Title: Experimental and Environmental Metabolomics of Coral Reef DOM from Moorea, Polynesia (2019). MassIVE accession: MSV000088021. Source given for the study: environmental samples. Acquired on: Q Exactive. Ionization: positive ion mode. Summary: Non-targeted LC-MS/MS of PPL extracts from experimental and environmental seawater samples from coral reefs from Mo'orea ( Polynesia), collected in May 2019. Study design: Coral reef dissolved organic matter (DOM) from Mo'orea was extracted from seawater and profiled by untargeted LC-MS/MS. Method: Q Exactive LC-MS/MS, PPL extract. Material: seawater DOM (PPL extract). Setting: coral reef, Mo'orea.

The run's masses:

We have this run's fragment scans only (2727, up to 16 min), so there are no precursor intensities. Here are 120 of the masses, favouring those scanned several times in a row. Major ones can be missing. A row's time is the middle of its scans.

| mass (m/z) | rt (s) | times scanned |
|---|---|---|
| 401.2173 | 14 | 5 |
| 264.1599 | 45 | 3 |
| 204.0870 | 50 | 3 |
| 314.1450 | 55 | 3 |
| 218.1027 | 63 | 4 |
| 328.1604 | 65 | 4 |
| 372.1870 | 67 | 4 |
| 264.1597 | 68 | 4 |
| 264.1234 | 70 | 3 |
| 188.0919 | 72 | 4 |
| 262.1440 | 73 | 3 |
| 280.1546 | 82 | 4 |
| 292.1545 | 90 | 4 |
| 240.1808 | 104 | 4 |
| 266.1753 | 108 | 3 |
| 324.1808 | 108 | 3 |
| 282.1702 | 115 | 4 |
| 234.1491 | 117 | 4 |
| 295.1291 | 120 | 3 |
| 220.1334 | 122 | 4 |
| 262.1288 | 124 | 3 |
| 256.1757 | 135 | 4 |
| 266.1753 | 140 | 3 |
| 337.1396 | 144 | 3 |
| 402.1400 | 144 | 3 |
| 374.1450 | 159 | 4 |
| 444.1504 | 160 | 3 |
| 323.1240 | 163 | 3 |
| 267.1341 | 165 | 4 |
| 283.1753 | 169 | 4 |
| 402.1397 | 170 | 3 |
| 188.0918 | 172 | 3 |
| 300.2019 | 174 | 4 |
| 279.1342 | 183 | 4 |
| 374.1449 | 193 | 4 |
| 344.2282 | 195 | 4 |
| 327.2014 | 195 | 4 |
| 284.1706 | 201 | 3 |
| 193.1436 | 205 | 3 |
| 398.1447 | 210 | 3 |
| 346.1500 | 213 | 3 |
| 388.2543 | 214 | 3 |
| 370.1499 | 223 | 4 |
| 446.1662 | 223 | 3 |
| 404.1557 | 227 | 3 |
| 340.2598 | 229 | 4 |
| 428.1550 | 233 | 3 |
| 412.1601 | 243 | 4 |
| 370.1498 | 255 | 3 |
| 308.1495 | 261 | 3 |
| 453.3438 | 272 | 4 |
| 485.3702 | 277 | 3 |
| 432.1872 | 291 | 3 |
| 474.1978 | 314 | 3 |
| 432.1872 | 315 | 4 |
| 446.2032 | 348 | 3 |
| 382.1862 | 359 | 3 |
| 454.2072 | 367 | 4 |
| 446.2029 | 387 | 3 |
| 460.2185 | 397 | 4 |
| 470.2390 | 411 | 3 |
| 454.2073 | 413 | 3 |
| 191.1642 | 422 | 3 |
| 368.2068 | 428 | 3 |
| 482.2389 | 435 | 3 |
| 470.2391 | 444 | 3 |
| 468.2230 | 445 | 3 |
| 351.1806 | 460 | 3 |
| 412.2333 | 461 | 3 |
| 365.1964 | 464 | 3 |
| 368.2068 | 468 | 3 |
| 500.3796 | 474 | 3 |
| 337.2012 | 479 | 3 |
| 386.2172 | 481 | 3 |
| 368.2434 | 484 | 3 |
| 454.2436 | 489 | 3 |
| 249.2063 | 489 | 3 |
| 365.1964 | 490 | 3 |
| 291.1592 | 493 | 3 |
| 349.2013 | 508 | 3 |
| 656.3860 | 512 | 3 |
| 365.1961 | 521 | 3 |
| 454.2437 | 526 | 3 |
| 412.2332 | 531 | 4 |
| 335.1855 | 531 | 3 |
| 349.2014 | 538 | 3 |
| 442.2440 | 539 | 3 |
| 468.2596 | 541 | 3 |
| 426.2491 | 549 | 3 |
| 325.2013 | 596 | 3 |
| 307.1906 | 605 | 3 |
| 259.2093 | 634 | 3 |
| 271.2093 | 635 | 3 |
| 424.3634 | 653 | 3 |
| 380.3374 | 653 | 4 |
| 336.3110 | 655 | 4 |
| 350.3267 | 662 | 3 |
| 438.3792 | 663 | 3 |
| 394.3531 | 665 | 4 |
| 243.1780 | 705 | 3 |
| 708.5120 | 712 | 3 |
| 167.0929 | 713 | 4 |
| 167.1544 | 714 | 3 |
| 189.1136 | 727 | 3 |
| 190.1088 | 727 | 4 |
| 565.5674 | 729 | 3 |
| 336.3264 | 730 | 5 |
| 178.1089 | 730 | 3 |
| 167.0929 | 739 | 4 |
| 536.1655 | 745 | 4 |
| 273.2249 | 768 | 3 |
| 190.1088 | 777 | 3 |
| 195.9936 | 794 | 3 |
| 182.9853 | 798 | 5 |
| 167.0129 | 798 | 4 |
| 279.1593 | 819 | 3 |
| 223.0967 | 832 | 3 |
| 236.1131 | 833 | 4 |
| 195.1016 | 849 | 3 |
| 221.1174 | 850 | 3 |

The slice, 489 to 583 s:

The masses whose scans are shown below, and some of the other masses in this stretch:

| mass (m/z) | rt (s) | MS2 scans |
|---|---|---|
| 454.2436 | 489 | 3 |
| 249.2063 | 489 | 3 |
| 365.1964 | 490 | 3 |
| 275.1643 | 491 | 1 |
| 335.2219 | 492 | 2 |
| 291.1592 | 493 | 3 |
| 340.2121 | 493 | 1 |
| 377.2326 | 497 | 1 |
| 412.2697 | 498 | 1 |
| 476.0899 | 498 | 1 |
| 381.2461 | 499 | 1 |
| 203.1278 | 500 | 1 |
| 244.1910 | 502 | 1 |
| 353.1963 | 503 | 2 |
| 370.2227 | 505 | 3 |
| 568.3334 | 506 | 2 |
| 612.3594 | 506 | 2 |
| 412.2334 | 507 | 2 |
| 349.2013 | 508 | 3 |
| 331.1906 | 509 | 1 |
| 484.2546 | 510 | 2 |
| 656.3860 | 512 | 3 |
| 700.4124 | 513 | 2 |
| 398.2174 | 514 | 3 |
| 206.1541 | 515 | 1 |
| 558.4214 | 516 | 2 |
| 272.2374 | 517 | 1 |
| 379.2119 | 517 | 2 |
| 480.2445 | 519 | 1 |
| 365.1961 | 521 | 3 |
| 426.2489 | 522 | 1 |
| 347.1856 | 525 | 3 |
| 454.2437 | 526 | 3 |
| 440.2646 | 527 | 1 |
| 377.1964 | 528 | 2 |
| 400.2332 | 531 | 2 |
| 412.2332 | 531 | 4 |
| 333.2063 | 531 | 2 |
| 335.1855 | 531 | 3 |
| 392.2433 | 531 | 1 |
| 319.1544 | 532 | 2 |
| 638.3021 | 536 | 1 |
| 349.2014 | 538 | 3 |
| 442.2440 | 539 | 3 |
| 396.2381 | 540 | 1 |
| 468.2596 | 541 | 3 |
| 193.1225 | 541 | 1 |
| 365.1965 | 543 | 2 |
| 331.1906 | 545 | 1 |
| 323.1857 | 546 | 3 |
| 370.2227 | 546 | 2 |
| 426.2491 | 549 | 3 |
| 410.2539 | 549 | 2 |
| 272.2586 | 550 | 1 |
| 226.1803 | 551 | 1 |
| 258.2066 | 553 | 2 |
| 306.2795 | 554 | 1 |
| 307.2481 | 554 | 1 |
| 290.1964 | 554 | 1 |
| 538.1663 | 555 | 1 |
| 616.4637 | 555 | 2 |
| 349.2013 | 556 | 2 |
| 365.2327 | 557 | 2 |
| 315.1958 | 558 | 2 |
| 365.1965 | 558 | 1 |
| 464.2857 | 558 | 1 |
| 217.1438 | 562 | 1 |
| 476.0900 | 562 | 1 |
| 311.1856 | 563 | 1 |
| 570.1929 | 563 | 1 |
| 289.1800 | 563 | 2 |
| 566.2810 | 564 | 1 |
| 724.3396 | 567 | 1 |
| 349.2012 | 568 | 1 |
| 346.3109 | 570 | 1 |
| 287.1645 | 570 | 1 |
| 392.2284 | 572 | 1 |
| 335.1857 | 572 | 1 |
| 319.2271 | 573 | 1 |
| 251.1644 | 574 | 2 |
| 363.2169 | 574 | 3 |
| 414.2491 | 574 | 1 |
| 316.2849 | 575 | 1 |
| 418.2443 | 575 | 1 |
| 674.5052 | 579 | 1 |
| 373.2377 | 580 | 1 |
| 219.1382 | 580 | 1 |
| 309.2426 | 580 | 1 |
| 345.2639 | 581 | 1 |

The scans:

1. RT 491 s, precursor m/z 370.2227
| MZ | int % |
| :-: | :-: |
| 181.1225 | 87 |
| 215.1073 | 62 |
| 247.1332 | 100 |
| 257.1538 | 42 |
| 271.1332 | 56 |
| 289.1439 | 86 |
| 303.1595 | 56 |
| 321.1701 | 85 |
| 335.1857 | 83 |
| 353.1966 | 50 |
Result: Likely formula C19H28O6 ([M+NH4]+, ion C19H32NO6+).
Annotated peaks:
  353.1966 C19H29O6+ (loss of NH3)
  335.1857 C19H27O5+ (loss of H2O + NH3)
  321.1701 C18H25O5+
  303.1595 C18H23O4+
  289.1439 C17H21O4+
  271.1332 C17H19O3+
  257.1538 C17H21O2+
  181.1225 C11H17O2+

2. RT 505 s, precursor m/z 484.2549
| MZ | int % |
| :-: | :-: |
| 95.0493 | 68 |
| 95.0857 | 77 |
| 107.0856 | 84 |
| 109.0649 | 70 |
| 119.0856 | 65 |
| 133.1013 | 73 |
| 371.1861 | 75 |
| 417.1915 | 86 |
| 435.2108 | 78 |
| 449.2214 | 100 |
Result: Likely formula C24H34O9 ([M+NH4]+, ion C24H38NO9+).
Annotated peaks:
  417.1915 C23H29O7+
  371.1861 C22H27O5+
  133.1013 C10H13+
  119.0856 C9H11+
  109.0649 C7H9O+
  107.0856 C8H11+
  95.0857 C7H11+
  95.0493 C6H7O+

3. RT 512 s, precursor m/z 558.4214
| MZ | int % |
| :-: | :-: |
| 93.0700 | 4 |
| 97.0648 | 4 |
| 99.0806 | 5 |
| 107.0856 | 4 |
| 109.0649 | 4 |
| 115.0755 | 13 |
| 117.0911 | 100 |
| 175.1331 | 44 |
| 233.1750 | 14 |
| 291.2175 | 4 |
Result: Tentatively PPG (9), CC(O)COC(C)COC(C)COC(C)COC(C)COC(C)COC(C)COC(C)COC(C)CO (C27H56O10, [M+NH4]+). Class: Organooxygen compounds.
Annotated peaks:
  233.1750 C12H25O4+
  175.1331 C9H19O3+
  117.0911 C6H13O2+
  115.0755 C6H11O2+
  107.0856 C8H11+
  99.0806 C6H11O+
  97.0648 C6H9O+
Ranked candidates for C27H56O10 [M+NH4]+:
  PPG (9), CC(O)COC(C)COC(C)COC(C)COC(C)COC(C)COC(C)COC(C)COC(C)CO 0.64
  other 0.36

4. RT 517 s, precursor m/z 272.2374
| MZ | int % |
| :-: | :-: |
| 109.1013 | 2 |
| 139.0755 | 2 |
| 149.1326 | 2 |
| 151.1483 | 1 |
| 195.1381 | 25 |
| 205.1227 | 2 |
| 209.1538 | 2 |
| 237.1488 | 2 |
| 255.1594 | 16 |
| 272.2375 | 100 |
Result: By mass alone: 151.1483 C11H19+, 149.1326 C11H17+, 109.1013 C8H13+. No formula scored well. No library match.

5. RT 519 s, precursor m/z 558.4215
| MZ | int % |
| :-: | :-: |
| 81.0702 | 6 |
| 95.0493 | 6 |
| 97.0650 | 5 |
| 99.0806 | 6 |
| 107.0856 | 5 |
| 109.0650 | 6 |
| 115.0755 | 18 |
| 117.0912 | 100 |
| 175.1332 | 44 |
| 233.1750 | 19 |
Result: Tentatively PPG (9), CC(O)COC(C)COC(C)COC(C)COC(C)COC(C)COC(C)COC(C)COC(C)CO (C27H56O10, [M+NH4]+). Class: Organooxygen compounds.
Annotated peaks:
  233.1750 C12H25O4+
  175.1332 C9H19O3+
  117.0912 C6H13O2+
  115.0755 C6H11O2+
  109.0650 C7H9O+
  107.0856 C8H11+
  99.0806 C6H11O+
  97.0650 C6H9O+
  95.0493 C6H7O+
  81.0702 C6H9+
Ranked candidates for C27H56O10 [M+NH4]+:
  PPG (9), CC(O)COC(C)COC(C)COC(C)COC(C)COC(C)COC(C)COC(C)COC(C)CO 0.62
  other 0.38

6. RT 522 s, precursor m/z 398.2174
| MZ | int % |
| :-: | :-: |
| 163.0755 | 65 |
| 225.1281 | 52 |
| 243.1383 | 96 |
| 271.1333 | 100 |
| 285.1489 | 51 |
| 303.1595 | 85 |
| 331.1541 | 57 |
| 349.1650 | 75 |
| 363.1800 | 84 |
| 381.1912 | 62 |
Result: Likely calcium adduct ion: CaC16H38O8+.

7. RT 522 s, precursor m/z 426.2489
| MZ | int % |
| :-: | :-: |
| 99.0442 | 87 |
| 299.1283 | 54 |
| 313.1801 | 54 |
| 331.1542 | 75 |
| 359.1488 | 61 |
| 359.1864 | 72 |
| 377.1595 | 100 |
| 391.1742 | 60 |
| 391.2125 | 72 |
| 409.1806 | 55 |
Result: Likely formula C22H32O7 ([M+NH4]+, ion C22H36NO7+).
Annotated peaks:
  391.2125 C22H31O6+ (loss of H2O + NH3)
  359.1864 C21H27O5+
  331.1542 C19H23O5+
  313.1801 C20H25O3+
  99.0442 C5H7O2+

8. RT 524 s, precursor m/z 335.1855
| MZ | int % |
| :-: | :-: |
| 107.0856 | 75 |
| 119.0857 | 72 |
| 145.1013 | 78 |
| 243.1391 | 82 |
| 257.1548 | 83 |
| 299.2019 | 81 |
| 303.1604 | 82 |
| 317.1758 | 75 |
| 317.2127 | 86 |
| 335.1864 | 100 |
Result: The ion is C19H27O5+.
Annotated peaks:
  335.1864 C19H27O5+ (precursor)
  317.1758 C19H25O4+ (loss of H2O)
  303.1604 C18H23O4+ (loss of CH4O)
  257.1548 C17H21O2+ (loss of C2H6O3)
  243.1391 C16H19O2+ (loss of C3H8O3)
  145.1013 C11H13+
  119.0857 C9H11+
  107.0856 C8H11+

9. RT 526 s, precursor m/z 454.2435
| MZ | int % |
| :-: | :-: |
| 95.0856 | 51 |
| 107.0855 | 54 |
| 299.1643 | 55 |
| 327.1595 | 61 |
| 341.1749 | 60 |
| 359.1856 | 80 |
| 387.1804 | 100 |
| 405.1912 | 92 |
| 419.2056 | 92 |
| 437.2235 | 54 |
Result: The ion is C23H36NO8+. A better scan would help confirm this.
Annotated peaks:
  419.2056 C23H31O7+ (loss of H2O + NH3)
  405.1912 C22H29O7+
  387.1804 C22H27O6+
  359.1856 C21H27O5+
  341.1749 C21H25O4+
  327.1595 C20H23O4+
  107.0855 C8H11+
  95.0856 C7H11+

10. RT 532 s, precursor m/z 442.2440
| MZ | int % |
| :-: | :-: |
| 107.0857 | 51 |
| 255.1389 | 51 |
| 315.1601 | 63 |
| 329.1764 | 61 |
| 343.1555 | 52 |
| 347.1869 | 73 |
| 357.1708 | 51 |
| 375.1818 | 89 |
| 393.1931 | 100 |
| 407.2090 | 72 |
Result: Likely formula C22H32O8 ([M+NH4]+, ion C22H36NO8+).
Annotated peaks:
  375.1818 C21H27O6+
  357.1708 C21H25O5+
  347.1869 C20H27O5+
  343.1555 C20H23O5+
  315.1601 C19H23O4+
  107.0857 C8H11+

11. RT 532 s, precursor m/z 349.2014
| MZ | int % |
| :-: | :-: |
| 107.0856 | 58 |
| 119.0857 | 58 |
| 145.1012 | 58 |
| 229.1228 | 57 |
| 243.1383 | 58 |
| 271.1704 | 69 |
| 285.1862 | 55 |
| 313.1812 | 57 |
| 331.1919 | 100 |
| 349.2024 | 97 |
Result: Likely formula C20H28O5 ([M+H]+, ion C20H29O5+).
Annotated peaks:
  349.2024 C20H29O5+ (precursor)
  313.1812 C20H25O3+ (loss of 2 H2O)
  271.1704 C18H23O2+ (loss of C2H6O3)
  243.1383 C16H19O2+
  229.1228 C15H17O2+
  145.1012 C11H13+
  119.0857 C9H11+
  107.0856 C8H11+

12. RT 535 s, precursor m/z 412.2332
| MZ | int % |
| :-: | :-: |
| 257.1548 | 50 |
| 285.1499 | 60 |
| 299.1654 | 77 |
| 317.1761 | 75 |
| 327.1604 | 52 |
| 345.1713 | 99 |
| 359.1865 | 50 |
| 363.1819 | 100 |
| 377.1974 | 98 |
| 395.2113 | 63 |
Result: Likely formula C21H30O7 ([M+NH4]+, ion C21H34NO7+).
Annotated peaks:
  377.1974 C21H29O6+ (loss of H2O + NH3)
  359.1865 C21H27O5+ (loss of 2 H2O + NH3)
  327.1604 C20H23O4+
  317.1761 C19H25O4+
  299.1654 C19H23O3+

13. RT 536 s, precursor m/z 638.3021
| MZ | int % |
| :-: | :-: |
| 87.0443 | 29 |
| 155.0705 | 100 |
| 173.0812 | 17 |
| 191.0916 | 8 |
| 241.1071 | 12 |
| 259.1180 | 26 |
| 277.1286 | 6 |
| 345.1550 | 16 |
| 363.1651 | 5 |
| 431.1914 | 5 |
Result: [M+NH4]+ of C28H44O15, probably CC(O)CC(=O)OC(C)CC(=O)OC(C)CC(=O)OC(C)CC(=O)OC(C)CC(=O)OC(C)CC(=O)OC(C)CC(=O)O. Class: Carboxylic acids and derivatives.
Annotated peaks:
  431.1914 C20H31O10+
  363.1651 C16H27O9+
  345.1550 C16H25O8+
  277.1286 C12H21O7+
  259.1180 C12H19O6+
  241.1071 C12H17O5+
  191.0916 C8H15O5+
  173.0812 C8H13O4+
  155.0705 C8H11O3+
  87.0443 C4H7O2+
Ranked candidates for C28H44O15 [M+NH4]+:
  CC(O)CC(=O)OC(C)CC(=O)OC(C)CC(=O)OC(C)CC(=O)OC(C)CC(=O)OC(C)CC(=O)OC(C)CC(=O)O 0.75
  other 0.25

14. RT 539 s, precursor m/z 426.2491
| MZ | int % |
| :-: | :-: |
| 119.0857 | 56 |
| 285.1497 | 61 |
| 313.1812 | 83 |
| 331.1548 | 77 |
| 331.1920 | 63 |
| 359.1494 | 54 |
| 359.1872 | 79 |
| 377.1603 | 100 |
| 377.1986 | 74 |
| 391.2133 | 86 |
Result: Likely formula C22H32O7 ([M+NH4]+, ion C22H36NO7+).
Annotated peaks:
  391.2133 C22H31O6+ (loss of H2O + NH3)
  331.1548 C19H23O5+
  313.1812 C20H25O3+
  119.0857 C9H11+

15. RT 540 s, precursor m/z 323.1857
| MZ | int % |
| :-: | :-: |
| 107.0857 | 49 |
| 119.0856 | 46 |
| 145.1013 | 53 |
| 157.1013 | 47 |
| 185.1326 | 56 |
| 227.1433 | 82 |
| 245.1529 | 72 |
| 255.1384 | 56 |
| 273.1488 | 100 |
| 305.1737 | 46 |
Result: Likely formula C18H26O5 ([M+H]+, ion C18H27O5+).
Annotated peaks:
  273.1488 C17H21O3+
  255.1384 C17H19O2+
  245.1529 C16H21O2+ (loss of C2H6O3)
  227.1433 C16H19O+
  185.1326 C14H17+
  157.1013 C12H13+
  145.1013 C11H13+
  119.0856 C9H11+
  107.0857 C8H11+

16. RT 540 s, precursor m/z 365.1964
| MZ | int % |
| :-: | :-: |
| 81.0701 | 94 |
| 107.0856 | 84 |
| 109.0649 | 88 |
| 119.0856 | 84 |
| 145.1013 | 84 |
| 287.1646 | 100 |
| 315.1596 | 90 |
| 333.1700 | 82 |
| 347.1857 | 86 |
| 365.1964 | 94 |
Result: The ion is C20H29O6+.
Annotated peaks:
  365.1964 C20H29O6+ (precursor)
  347.1857 C20H27O5+ (loss of H2O)
  333.1700 C19H25O5+ (loss of CH4O)
  315.1596 C19H23O4+
  287.1646 C18H23O3+ (loss of C2H6O3)
  145.1013 C11H13+
  119.0856 C9H11+
  109.0649 C7H9O+
  107.0856 C8H11+
  81.0701 C6H9+

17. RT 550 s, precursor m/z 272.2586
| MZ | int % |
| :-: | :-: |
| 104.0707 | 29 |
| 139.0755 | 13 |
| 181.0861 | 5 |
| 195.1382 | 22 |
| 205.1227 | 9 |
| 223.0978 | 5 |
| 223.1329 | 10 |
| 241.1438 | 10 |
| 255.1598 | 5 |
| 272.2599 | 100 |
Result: Likely formula C16H33NO2 ([M+H]+, ion C16H34NO2+).

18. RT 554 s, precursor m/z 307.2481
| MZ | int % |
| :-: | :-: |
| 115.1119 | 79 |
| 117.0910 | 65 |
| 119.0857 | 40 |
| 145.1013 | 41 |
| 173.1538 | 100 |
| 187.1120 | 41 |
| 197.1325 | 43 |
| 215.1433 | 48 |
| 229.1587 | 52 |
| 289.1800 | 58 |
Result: Likely formula C16H34O5 ([M+H]+, ion C16H35O5+).

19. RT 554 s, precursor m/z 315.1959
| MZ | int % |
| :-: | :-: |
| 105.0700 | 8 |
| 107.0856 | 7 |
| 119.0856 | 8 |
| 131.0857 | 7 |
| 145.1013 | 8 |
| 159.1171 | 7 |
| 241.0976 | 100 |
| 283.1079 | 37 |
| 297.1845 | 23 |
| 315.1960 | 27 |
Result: The ion is C20H27O3+. Some main peaks are unassigned, so the spectrum may be mixed.

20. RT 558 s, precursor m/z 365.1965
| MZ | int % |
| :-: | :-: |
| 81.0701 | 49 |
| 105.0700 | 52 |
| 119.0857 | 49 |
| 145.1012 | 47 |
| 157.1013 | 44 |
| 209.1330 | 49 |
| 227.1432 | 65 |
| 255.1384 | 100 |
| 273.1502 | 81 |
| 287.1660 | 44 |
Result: The ion is C20H29O6+. A better scan would help confirm this.
Annotated peaks:
  255.1384 C17H19O2+
  227.1432 C16H19O+
  157.1013 C12H13+
  145.1012 C11H13+
  119.0857 C9H11+
  105.0700 C8H9+
  81.0701 C6H9+

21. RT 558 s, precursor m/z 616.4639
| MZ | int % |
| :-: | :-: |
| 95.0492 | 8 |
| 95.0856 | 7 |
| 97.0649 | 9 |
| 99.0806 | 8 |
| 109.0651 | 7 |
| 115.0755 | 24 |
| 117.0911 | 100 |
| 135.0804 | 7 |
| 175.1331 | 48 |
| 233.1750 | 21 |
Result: Tentatively PPG (10), CC(O)COC(C)COC(C)COC(C)COC(C)COC(C)COC(C)COC(C)COC(C)COC(C)CO (C30H62O11, [M+NH4]+).
Annotated peaks:
  233.1750 C12H25O4+
  175.1331 C9H19O3+
  135.0804 C9H11O+
  117.0911 C6H13O2+
  115.0755 C6H11O2+
  109.0651 C7H9O+
  99.0806 C6H11O+
  97.0649 C6H9O+
  95.0856 C7H11+
  95.0492 C6H7O+
Ranked candidates for C30H62O11 [M+NH4]+:
  PPG (10), CC(O)COC(C)COC(C)COC(C)COC(C)COC(C)COC(C)COC(C)COC(C)COC(C)CO 0.66
  CC(O)COC(C)COC(C)COC(C)COC(C)COCC(C)OCC(C)OCC(C)OCC(C)OCC(C)O 0.07
  other 0.27

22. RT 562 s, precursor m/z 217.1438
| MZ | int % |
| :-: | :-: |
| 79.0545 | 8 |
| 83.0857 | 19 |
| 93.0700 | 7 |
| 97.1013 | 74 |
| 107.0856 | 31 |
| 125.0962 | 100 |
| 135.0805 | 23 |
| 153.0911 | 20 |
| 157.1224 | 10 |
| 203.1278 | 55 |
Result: [M+H]+ of C11H20O4, probably Dimethyl azelate, COC(=O)CCCCCCCC(=O)OC. Class: Fatty Acyls.
Annotated peaks:
  203.1278 C10H19O4+ (loss of CH2)
  157.1224 C9H17O2+ (*CCCCCCCC(=O)OC)
  153.0911 C9H13O2+
  135.0805 C9H11O+
  125.0962 C8H13O+ (loss of C3H8O3)
  107.0856 C8H11+
  97.1013 C7H13+
  93.0700 C7H9+
  83.0857 C6H11+
  79.0545 C6H7+
Ranked candidates for C11H20O4 [M+H]+:
  Dimethyl azelate, COC(=O)CCCCCCCC(=O)OC 0.71
  10-Methoxy-10-oxodecanoic acid, COC(=O)CCCCCCCCC(=O)O 0.04
  other 0.25

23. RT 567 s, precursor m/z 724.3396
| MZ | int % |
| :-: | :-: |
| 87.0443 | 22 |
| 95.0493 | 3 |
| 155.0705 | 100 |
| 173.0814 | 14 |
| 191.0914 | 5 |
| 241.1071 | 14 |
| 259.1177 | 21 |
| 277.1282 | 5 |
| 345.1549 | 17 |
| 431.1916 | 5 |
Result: Likely formula C32H50O17 ([M+NH4]+, ion C32H54NO17+). Class: Carboxylic acids and derivatives.
Annotated peaks:
  431.1916 C20H31O10+
  345.1549 C16H25O8+
  277.1282 C12H21O7+
  259.1177 C12H19O6+
  241.1071 C12H17O5+
  191.0914 C8H15O5+
  173.0814 C8H13O4+
  155.0705 C8H11O3+
  87.0443 C4H7O2+
Ranked candidates for C32H50O17 [M+NH4]+:
  CC(O)CC(=O)OC(C)CC(=O)OC(C)CC(=O)OC(C)CC(=O)OC(C)CC(=O)OC(C)CC(=O)OC(C)CC(=O)OC(C)CC(=O)O (in silico) 0.24
  other 0.76

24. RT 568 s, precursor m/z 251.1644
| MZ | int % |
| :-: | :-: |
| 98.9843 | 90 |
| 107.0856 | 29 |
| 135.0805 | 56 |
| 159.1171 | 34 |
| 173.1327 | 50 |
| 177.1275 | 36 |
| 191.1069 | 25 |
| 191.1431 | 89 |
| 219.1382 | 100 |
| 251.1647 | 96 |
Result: Likely formula C15H22O3 ([M+H]+, ion C15H23O3+).
Annotated peaks:
  251.1647 C15H23O3+ (precursor)
  219.1382 C14H19O2+ (loss of CH4O)
  191.1431 C13H19O+ (loss of C2H4O2)
  191.1069 C12H15O2+ (loss of C3H8O)
  177.1275 C12H17O+ (loss of C3H6O2)
  173.1327 C13H17+ (loss of C2H6O3)
  159.1171 C12H15+ (loss of C3H8O3)
  135.0805 C9H11O+
  107.0856 C8H11+

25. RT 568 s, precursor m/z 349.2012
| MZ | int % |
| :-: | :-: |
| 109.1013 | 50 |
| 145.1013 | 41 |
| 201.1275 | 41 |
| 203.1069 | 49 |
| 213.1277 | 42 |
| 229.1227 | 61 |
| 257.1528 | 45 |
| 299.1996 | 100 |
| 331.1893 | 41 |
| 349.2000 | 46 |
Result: Likely formula C20H28O5 ([M+H]+, ion C20H29O5+).
Annotated peaks:
  349.2000 C20H29O5+ (precursor)
  229.1227 C15H17O2+
  213.1277 C15H17O+
  203.1069 C13H15O2+
  201.1275 C14H17O+
  145.1013 C11H13+
  109.1013 C8H13+
Ranked candidates for C20H28O5 [M+H]+:
  CC(C)C12C=C3C(O)CC4C5(C)CCC(OC5=O)C4(C)C3(CC1)OO2 0.06
  CC1=CCCC2(C)OC2CCC(C)(OO)C=C2OC(=O)C(C)=C2CC1 0.05
  C=C1CCC2OC2(C)CCC2=C(C)C(=O)OC2C=C(C)CCC1OO 0.03
  other 0.86

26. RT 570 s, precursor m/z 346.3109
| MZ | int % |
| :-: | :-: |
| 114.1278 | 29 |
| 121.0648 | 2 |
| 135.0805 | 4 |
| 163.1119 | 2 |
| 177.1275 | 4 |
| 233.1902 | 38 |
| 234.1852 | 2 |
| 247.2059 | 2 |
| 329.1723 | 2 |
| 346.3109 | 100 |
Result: Likely formula C23H39NO ([M+H]+, ion C23H40NO+).
Annotated peaks:
  346.3109 C23H40NO+ (precursor)
  247.2059 C17H27O+ (loss of C6H13N)
  234.1852 C15H24NO+
  233.1902 C16H25O+
  177.1275 C12H17O+
  163.1119 C11H15O+
  135.0805 C9H11O+
  121.0648 C8H9O+
  114.1278 C7H16N+

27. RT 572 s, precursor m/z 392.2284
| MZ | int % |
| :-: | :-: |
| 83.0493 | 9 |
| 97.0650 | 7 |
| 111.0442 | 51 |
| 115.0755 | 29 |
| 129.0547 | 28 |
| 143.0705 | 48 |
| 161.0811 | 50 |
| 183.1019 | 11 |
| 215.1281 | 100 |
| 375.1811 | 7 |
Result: Likely formula C18H30O8 ([M+NH4]+, ion C18H34NO8+).
Annotated peaks:
  215.1281 C11H19O4+
  183.1019 C10H15O3+
  161.0811 C7H13O4+
  143.0705 C7H11O3+
  129.0547 C6H9O3+
  115.0755 C6H11O2+
  111.0442 C6H7O2+
  97.0650 C6H9O+
  83.0493 C5H7O+

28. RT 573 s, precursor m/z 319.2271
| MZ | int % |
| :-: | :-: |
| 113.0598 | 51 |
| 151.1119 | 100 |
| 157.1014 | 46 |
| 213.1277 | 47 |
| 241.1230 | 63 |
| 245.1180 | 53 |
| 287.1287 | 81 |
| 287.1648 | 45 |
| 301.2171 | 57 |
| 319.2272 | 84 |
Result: The ion is C20H31O3+.
Annotated peaks:
  319.2272 C20H31O3+ (precursor)
  301.2171 C20H29O2+ (loss of H2O)
  157.1014 C12H13+
  151.1119 C10H15O+
  113.0598 C6H9O2+

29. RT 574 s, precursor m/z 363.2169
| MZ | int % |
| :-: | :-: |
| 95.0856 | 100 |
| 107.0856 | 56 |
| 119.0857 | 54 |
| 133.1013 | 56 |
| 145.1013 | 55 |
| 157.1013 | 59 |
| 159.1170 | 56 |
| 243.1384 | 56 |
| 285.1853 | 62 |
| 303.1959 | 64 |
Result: Likely formula C21H30O5 ([M+H]+, ion C21H31O5+).
Annotated peaks:
  303.1959 C19H27O3+ (loss of C2H4O2)
  285.1853 C19H25O2+ (loss of C2H6O3)
  243.1384 C16H19O2+
  159.1170 C12H15+
  157.1013 C12H13+
  145.1013 C11H13+
  133.1013 C10H13+
  119.0857 C9H11+
  107.0856 C8H11+
  95.0856 C7H11+

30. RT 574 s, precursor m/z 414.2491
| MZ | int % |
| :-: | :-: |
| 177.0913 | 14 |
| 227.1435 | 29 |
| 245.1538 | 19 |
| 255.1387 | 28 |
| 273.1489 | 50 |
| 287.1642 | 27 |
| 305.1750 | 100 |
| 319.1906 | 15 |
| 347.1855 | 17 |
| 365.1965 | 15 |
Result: Likely formula C21H32O7 ([M+NH4]+, ion C21H36NO7+).
Annotated peaks:
  365.1965 C20H29O6+
  347.1855 C20H27O5+
  319.1906 C19H27O4+
  305.1750 C18H25O4+
  287.1642 C18H23O3+
  227.1435 C16H19O+
  177.0913 C11H13O2+

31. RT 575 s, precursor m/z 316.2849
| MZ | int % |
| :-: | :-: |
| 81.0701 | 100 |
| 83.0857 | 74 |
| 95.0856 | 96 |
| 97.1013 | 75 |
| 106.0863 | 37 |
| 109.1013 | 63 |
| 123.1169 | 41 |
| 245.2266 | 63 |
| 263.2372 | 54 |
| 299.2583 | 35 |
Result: The ion is C18H38NO3+.
Annotated peaks:
  299.2583 C18H35O3+ (loss of NH3)
  263.2372 C18H31O+ (loss of 2 H2O + NH3)
  245.2266 C18H29+
  123.1169 C9H15+
  109.1013 C8H13+
  97.1013 C7H13+
  95.0856 C7H11+
  83.0857 C6H11+
  81.0701 C6H9+

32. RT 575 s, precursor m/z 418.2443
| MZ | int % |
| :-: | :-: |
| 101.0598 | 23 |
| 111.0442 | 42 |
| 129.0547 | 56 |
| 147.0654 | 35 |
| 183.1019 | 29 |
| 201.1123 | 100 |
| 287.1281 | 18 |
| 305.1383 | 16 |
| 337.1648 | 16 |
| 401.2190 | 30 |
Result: The ion is C20H36NO8+.
Annotated peaks:
  337.1648 C18H25O6+
  305.1383 C17H21O5+
  287.1281 C17H19O4+
  201.1123 C10H17O4+
  183.1019 C10H15O3+
  147.0654 C6H11O4+
  129.0547 C6H9O3+
  111.0442 C6H7O2+
  101.0598 C5H9O2+

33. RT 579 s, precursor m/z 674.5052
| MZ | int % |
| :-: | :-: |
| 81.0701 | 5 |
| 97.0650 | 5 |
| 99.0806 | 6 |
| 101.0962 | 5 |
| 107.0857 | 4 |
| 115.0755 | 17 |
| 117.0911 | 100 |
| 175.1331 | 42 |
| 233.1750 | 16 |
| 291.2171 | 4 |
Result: Tentatively PPG (11), CC(O)COC(C)COC(C)COC(C)COC(C)COC(C)COC(C)COC(C)COC(C)COC(C)COC(C)CO (C33H68O12, [M+NH4]+). Class: Organooxygen compounds.
Annotated peaks:
  233.1750 C12H25O4+
  175.1331 C9H19O3+
  117.0911 C6H13O2+
  115.0755 C6H11O2+
  101.0962 C6H13O+
  99.0806 C6H11O+
  97.0650 C6H9O+
  81.0701 C6H9+
Ranked candidates for C33H68O12 [M+NH4]+:
  PPG (11), CC(O)COC(C)COC(C)COC(C)COC(C)COC(C)COC(C)COC(C)COC(C)COC(C)COC(C)CO 0.68
  other 0.32

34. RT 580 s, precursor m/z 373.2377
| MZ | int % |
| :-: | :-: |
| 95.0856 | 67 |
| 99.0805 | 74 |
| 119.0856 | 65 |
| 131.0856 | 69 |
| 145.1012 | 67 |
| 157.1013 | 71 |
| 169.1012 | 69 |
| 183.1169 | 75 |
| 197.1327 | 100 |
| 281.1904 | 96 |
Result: The ion is C23H33O4+.
Annotated peaks:
  281.1904 C20H25O+ (loss of C3H8O3)
  197.1327 C15H17+
  183.1169 C14H15+
  169.1012 C13H13+
  157.1013 C12H13+
  145.1012 C11H13+
  131.0856 C10H11+
  119.0856 C9H11+
  99.0805 C6H11O+
  95.0856 C7H11+

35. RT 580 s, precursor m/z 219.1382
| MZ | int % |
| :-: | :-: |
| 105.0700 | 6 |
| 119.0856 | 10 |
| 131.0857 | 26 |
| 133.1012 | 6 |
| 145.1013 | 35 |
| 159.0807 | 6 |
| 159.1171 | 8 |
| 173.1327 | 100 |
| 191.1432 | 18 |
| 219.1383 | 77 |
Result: The ion is C14H19O2+.
Annotated peaks:
  219.1383 C14H19O2+ (precursor)
  191.1432 C13H19O+ (loss of CO)
  173.1327 C13H17+ (loss of CH2O2)
  159.1171 C12H15+ (loss of C2H4O2)
  159.0807 C11H11O+ (loss of C3H8O)
  145.1013 C11H13+ (loss of C3H6O2)
  133.1012 C10H13+ (loss of C4H6O2)
  131.0857 C10H11+ (loss of C4H8O2)
  119.0856 C9H11+
  105.0700 C8H9+

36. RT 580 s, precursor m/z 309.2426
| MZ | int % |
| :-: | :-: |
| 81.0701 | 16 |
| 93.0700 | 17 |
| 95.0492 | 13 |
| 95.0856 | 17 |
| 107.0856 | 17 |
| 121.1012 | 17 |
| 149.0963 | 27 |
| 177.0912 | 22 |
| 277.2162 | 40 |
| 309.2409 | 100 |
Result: The ion is C19H33O3+.
Annotated peaks:
  309.2409 C19H33O3+ (precursor)
  277.2162 C18H29O2+ (loss of CH4O)
  149.0963 C10H13O+
  121.1012 C9H13+
  107.0856 C8H11+
  95.0856 C7H11+
  95.0492 C6H7O+
  93.0700 C7H9+
  81.0701 C6H9+

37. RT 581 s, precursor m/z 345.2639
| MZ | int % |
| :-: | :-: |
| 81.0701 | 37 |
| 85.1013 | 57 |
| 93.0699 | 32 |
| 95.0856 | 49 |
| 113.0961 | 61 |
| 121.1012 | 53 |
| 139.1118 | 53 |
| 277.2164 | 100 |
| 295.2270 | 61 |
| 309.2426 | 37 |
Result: A weak lead: FA 18:1;O3 methyl ester, C19H36O5, [M+H]+.
Annotated peaks:
  309.2426 C19H33O3+ (loss of 2 H2O)
  295.2270 C18H31O3+
  277.2164 C18H29O2+
  139.1118 C9H15O+
  121.1012 C9H13+
  113.0961 C7H13O+
  95.0856 C7H11+
  93.0699 C7H9+
  85.1013 C6H13+
  81.0701 C6H9+

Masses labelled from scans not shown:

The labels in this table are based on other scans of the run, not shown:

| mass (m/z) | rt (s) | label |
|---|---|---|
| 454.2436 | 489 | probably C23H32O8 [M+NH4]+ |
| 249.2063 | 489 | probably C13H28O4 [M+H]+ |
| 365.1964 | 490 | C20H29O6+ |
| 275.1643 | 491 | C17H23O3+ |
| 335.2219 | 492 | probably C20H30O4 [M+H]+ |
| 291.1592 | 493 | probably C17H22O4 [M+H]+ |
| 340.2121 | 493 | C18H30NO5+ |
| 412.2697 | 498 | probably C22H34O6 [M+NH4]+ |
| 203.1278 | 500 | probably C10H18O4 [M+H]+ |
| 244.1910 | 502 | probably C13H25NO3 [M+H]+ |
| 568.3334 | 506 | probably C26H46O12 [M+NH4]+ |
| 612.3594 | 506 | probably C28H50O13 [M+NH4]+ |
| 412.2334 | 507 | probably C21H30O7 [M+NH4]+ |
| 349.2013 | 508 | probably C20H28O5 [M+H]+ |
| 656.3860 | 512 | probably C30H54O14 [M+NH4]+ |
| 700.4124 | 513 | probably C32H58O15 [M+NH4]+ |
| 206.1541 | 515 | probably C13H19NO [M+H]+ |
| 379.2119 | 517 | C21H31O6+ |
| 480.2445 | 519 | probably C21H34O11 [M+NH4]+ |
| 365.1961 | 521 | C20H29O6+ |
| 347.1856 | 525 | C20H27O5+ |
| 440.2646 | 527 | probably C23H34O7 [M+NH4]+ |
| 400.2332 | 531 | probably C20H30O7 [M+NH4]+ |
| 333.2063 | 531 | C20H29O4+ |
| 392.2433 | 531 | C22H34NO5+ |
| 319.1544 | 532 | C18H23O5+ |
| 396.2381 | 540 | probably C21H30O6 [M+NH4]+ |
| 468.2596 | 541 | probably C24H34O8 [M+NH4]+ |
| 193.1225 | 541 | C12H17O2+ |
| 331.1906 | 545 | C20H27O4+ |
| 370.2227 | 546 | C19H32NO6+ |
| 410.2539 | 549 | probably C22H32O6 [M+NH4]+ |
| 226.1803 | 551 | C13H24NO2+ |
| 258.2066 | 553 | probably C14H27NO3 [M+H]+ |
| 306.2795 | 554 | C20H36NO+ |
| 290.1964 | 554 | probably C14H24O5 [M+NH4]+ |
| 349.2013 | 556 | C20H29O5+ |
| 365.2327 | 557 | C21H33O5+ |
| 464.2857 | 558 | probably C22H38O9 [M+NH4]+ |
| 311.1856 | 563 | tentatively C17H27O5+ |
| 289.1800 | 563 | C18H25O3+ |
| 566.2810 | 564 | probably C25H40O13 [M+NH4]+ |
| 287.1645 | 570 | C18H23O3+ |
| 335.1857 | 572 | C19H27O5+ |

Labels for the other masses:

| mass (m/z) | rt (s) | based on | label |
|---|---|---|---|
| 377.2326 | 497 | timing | probably [M+H-H2O]+ of the molecule that gives 412.2697 (C22H34O6) |
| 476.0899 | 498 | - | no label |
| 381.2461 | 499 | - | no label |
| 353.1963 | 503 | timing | probably [M+H]+ of the molecule that gives 370.2227 (C19H28O6) |
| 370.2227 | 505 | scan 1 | probably C19H28O6 [M+NH4]+ |
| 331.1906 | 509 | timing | probably [M+H-H2O]+ of the molecule that gives 349.2013 (C20H28O5) |
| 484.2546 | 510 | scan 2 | probably C24H34O9 [M+NH4]+ |
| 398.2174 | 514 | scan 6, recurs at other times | probably a calcium adduct ion (perhaps background, or a peak's tail) |
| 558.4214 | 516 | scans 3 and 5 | tentatively PPG (9), C27H56O10 [M+NH4]+, usually a lab contaminant |
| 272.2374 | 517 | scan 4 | no label |
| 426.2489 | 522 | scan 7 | probably C22H32O7 [M+NH4]+ |
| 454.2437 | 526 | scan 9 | probably C23H36NO8+ |
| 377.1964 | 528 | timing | probably [M+H-H2O]+ of the molecule that gives 412.2332 (C21H30O7) |
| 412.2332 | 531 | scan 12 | probably C21H30O7 [M+NH4]+ |
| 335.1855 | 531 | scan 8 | C19H27O5+ |
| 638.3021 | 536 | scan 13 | likely CC(O)CC(=O)OC(C)CC(=O)OC(C)CC(=O)OC(C)CC(=O)OC(C)CC(=O)OC(C)CC(=O)OC(C)CC(=O)O, C28H44O15 [M+NH4]+, usually a lab contaminant |
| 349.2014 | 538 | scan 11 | probably C20H28O5 [M+H]+ |
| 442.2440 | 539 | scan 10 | probably C22H32O8 [M+NH4]+ |
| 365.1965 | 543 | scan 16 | C20H29O6+ |
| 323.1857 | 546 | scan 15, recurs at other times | probably C18H26O5 [M+H]+ (perhaps background, or a peak's tail) |
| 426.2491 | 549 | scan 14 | probably C22H32O7 [M+NH4]+ |
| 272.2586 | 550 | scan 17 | probably C16H33NO2 [M+H]+ |
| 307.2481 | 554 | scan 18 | probably C16H34O5 [M+H]+ |
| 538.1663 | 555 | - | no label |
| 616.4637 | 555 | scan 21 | tentatively PPG (10), C30H62O11 [M+NH4]+, usually a lab contaminant |
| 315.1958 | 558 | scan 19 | probably C20H27O3+ (the spectrum may be mixed) |
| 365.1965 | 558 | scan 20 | probably C20H29O6+ |
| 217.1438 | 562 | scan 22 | likely Dimethyl azelate, C11H20O4 [M+H]+ |
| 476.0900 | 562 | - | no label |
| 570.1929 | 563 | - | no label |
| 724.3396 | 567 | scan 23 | probably C32H50O17 [M+NH4]+ |
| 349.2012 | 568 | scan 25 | probably C20H28O5 [M+H]+ |
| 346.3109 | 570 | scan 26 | probably C23H39NO [M+H]+ |
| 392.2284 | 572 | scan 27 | probably C18H30O8 [M+NH4]+ |
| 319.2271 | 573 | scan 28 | C20H31O3+ |
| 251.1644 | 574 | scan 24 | probably C15H22O3 [M+H]+ |
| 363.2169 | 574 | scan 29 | probably C21H30O5 [M+H]+ |
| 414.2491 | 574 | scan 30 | probably C21H32O7 [M+NH4]+ |
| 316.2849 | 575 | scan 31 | C18H38NO3+ |
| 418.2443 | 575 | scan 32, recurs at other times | C20H36NO8+ (perhaps background, or a peak's tail) |
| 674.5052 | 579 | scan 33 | tentatively PPG (11), C33H68O12 [M+NH4]+, usually a lab contaminant |
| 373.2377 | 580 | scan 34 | C23H33O4+ |
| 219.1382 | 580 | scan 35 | C14H19O2+ |
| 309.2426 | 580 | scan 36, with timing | probably [M+H-2H2O]+ of the molecule that gives 345.2639 (tentatively FA 18:1;O3 methyl ester) |
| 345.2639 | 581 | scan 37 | tentatively FA 18:1;O3 methyl ester, C19H36O5 [M+H]+ |

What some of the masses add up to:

- At 498 s, 2 masses probably come from one molecule, C22H34O6: 412.2697 [M+NH4]+ and 377.2326 [M+H-H2O]+.
- At 505 s, 2 masses probably come from one molecule, C19H28O6: 370.2227 [M+NH4]+ and 353.1963 [M+H]+.
- At 508 s, 2 masses probably come from one molecule, C20H28O5: 349.2013 [M+H]+ and 331.1906 [M+H-H2O]+.
- At 531 s, 2 masses probably come from one molecule, C21H30O7: 412.2332 [M+NH4]+ and 377.1964 [M+H-H2O]+.
- At 581 s, 2 masses probably come from one molecule, tentatively FA 18:1;O3 methyl ester (C19H36O5): 345.2639 [M+H]+ and 309.2426 [M+H-2H2O]+.